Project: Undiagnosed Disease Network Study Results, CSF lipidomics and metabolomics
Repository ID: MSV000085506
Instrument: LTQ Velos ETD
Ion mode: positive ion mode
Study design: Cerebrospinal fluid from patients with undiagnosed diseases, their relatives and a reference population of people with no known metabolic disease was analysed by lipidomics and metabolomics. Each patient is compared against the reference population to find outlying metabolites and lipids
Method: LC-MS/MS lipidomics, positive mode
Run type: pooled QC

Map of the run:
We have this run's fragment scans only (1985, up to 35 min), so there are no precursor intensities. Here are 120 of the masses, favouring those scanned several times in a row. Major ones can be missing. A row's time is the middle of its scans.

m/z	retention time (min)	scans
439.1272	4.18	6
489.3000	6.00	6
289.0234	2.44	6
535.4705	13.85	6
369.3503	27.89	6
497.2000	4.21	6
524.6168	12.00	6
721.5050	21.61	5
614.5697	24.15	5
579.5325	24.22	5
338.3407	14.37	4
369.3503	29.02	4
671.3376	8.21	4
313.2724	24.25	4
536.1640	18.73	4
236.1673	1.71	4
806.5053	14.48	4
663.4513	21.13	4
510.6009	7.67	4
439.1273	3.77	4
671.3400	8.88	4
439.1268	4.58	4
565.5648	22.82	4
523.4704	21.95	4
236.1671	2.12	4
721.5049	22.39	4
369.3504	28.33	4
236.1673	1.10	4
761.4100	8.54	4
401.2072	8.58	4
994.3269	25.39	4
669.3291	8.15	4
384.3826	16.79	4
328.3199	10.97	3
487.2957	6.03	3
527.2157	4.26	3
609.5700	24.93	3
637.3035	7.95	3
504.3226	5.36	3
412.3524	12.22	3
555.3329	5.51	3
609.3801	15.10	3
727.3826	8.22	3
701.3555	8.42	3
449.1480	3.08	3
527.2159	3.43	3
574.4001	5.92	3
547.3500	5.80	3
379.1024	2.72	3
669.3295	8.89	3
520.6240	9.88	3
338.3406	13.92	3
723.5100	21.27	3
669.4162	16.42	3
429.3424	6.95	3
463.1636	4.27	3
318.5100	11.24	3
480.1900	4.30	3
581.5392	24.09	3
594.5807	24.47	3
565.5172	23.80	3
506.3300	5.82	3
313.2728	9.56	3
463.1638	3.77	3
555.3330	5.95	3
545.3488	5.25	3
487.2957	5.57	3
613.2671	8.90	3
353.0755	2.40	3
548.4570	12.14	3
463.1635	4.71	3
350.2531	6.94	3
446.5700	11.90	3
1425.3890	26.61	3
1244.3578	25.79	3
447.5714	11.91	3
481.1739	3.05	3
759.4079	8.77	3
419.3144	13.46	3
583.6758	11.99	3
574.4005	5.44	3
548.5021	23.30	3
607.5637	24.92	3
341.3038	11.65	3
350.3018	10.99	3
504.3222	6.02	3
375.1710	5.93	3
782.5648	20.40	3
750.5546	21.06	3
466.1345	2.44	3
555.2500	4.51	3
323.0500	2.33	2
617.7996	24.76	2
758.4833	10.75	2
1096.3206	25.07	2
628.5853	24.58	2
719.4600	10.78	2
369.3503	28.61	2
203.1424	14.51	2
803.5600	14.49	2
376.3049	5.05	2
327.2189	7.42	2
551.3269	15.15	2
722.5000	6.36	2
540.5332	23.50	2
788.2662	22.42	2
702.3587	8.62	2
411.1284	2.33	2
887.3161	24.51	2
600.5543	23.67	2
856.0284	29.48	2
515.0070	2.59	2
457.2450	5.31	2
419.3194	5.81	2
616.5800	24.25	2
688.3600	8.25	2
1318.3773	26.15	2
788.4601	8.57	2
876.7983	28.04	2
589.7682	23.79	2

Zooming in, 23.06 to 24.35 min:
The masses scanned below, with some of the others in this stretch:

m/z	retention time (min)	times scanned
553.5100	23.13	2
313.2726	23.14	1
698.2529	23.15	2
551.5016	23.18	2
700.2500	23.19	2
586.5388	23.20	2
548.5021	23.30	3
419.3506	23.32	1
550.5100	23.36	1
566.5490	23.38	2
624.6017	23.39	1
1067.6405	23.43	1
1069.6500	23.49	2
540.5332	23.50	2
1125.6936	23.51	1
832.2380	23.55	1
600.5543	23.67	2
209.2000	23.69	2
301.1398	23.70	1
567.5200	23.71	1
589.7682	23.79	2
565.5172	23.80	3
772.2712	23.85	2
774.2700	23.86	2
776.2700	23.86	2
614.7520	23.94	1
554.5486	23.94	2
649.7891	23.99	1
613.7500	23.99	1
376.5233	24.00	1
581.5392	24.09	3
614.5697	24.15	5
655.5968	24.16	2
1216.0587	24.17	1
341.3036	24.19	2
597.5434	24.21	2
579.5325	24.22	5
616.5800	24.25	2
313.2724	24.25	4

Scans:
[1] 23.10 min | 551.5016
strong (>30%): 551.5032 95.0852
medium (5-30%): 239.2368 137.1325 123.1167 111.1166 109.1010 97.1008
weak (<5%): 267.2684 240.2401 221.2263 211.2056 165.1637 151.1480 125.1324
Composition C35H67O4+; not identified further. Confidence 1.00.
Peaks: 551.5032 = C35H67O4+ (precursor); 267.2684 = C18H35O+; 239.2368 = C16H31O+; 221.2263 = C16H29+; 211.2056 = C14H27O+; 165.1637 = C12H21+; 151.1480 = C11H19+; 137.1325 = C10H17+; 125.1324 = C9H17+; 123.1167 = C9H15+; 111.1166 = C8H15+; 109.1010 = C8H13+; 97.1008 = C7H13+; 95.0852 = C7H11+

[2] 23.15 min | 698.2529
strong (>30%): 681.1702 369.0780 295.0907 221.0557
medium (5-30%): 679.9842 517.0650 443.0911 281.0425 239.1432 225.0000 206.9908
Reads as siloxane background ion. This scan alone may not settle the call. Confidence 0.93.

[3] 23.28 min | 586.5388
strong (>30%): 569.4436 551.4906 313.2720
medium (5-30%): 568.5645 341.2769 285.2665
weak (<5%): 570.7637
Tentative composition C35H72NO5+.

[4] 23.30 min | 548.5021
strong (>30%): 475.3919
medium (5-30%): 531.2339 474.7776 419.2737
Composition C35H66NO3+; not identified further. This scan alone may not settle the call. Some main peaks are unassigned, so the spectrum may be mixed.

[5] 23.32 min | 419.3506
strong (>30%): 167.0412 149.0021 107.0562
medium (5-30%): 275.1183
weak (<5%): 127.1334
Tentative composition C27H47O3+. This scan alone may not settle the call. Some main peaks are unassigned, so the spectrum may be mixed.

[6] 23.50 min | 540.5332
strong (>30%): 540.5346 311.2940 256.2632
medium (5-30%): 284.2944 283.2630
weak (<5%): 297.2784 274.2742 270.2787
Composition C34H70NO3+; not identified further. Confidence 0.99.
Peaks: 540.5346 = C34H70NO3+ (precursor); 311.2940 = C20H39O2+; 297.2784 = C19H37O2+; 284.2944 = C18H38NO+; 283.2630 = C18H35O2+; 274.2742 = C16H36NO2+; 270.2787 = C17H36NO+; 256.2632 = C16H34NO+

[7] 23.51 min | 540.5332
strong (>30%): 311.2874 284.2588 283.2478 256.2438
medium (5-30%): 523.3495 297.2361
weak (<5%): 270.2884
Composition C34H70NO3+; not identified further. This scan alone may not settle the call.

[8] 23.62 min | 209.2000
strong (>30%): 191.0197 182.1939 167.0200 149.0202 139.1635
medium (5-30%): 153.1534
Tentative composition C13H25N2+. This scan alone may not settle the call. Some main peaks are unassigned, so the spectrum may be mixed.

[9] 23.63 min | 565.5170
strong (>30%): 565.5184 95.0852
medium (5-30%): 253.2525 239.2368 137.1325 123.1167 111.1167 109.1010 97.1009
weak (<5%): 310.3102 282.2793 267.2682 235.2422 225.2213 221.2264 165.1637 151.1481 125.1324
Tentative composition C36H69O4+.
Peaks: 565.5184 = C36H69O4+ (precursor); 267.2682 = C18H35O+; 253.2525 = C17H33O+; 239.2368 = C16H31O+; 235.2422 = C17H31+; 225.2213 = C15H29O+; 221.2264 = C16H29+; 165.1637 = C12H21+; 151.1481 = C11H19+; 137.1325 = C10H17+; 125.1324 = C9H17+; 123.1167 = C9H15+; 111.1167 = C8H15+; 109.1010 = C8H13+; 97.1009 = C7H13+; 95.0852 = C7H11+

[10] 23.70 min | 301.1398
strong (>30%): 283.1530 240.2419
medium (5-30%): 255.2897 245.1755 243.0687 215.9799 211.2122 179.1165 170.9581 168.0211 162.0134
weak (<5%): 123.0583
Composition C16H22NaO4+; not identified further. This ion alone may not settle the call.

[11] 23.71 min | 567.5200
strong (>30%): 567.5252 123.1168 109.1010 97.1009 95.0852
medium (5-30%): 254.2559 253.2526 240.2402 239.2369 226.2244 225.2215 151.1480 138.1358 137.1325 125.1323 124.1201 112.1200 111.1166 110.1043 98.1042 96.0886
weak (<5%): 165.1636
Small ions: 165.1636 C12H21+, 151.1480 C11H19+, 137.1325 C10H17+, 125.1323 C9H17+, 123.1168 C9H15+, 111.1166 C8H15+, 109.1010 C8H13+, 97.1009 C7H13+, 95.0852 C7H11+. No formula scored well. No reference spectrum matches.

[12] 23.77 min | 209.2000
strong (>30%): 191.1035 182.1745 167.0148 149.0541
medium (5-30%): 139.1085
Composition C13H25N2+; not identified further. This scan alone may not settle the call. Some main peaks are unassigned, so the spectrum may be mixed.

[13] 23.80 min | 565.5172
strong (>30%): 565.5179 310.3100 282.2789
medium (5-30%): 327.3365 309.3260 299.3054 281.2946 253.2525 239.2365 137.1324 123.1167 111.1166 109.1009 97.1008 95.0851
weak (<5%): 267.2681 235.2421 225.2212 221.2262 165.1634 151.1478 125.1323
Tentative composition C36H69O4+.

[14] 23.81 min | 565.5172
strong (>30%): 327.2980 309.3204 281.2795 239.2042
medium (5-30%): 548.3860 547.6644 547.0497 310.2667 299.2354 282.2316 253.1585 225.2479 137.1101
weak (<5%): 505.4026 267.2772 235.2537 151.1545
Tentative composition C36H69O4+. This scan alone may not settle the call.

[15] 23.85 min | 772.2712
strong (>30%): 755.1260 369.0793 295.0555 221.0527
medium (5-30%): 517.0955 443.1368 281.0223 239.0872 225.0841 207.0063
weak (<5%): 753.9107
Reads as siloxane background ion. This scan alone may not settle the call. Confidence 0.93.

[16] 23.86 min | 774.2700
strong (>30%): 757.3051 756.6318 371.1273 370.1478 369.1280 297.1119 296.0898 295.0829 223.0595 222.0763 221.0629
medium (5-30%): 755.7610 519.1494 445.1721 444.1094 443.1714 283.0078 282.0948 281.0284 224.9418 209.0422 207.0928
Reads as siloxane background ion. This scan alone may not settle the call. Confidence 0.93.

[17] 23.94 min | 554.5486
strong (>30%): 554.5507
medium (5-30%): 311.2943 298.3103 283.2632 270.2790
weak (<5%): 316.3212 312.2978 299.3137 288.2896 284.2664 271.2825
Candidate ion formulas, none certain: C35H72NO3+ 0.45. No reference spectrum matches.

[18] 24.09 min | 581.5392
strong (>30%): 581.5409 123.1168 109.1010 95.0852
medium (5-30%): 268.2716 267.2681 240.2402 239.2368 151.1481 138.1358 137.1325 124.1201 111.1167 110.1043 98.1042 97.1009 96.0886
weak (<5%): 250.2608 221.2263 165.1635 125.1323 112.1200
Small ions: 165.1635 C12H21+, 151.1481 C11H19+, 137.1325 C10H17+, 125.1323 C9H17+, 123.1168 C9H15+, 111.1167 C8H15+, 109.1010 C8H13+, 97.1009 C7H13+, 95.0852 C7H11+. No formula scored well. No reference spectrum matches.

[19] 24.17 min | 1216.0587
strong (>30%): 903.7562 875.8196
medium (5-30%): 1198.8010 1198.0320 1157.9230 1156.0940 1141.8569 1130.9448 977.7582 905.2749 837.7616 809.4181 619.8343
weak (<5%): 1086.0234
Tentative composition C74H144NaO10+. This ion alone may not settle the call.

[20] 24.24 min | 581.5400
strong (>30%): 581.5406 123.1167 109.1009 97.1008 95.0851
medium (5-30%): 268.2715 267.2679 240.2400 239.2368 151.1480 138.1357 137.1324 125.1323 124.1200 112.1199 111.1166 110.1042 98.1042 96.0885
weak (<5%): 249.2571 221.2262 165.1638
Tentative composition C37H71O4+. What was isolated is the M+2 isotope of that ion. Confidence 0.59.

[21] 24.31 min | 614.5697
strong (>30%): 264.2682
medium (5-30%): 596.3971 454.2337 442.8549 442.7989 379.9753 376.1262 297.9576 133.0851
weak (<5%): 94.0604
Tentative composition C37H76NO5+. This scan alone may not settle the call. Confidence 0.72.
Peaks: 264.2682 = C18H34N+

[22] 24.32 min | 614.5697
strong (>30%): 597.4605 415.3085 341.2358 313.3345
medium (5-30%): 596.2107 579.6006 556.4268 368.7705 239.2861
Tentative composition C37H76NO5+. This scan alone may not settle the call.

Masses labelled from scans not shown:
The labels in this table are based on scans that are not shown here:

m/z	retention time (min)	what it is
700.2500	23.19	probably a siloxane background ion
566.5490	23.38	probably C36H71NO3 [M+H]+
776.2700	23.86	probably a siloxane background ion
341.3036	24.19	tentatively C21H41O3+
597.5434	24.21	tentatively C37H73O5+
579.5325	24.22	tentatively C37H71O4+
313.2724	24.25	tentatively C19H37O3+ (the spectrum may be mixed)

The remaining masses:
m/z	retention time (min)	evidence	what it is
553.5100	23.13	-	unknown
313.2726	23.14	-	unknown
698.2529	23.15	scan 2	probably a siloxane background ion
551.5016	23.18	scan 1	C35H67O4+
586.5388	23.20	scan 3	tentatively C35H72NO5+
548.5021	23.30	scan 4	probably C35H66NO3+ (the spectrum may be mixed)
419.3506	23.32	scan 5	tentatively C27H47O3+ (the spectrum may be mixed)
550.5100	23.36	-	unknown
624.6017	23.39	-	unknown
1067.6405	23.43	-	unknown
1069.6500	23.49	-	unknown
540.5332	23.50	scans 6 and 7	C34H70NO3+
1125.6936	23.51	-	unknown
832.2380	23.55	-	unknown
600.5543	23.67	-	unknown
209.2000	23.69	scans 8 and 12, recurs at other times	tentatively C13H25N2+ (the spectrum may be mixed) (perhaps background, or a peak's tail)
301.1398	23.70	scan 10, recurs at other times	probably C16H22NaO4+ (perhaps background, or a peak's tail)
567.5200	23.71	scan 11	unknown
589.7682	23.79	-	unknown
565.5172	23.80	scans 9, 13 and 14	tentatively C36H69O4+
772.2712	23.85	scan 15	probably a siloxane background ion
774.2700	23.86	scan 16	probably a siloxane background ion
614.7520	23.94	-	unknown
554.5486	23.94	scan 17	unknown
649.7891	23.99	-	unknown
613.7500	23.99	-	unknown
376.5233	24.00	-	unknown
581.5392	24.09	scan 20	perhaps an isotope peak of C37H71O4+
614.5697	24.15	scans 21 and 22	tentatively C37H76NO5+
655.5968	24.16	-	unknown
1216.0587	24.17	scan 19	tentatively C74H144NaO10+
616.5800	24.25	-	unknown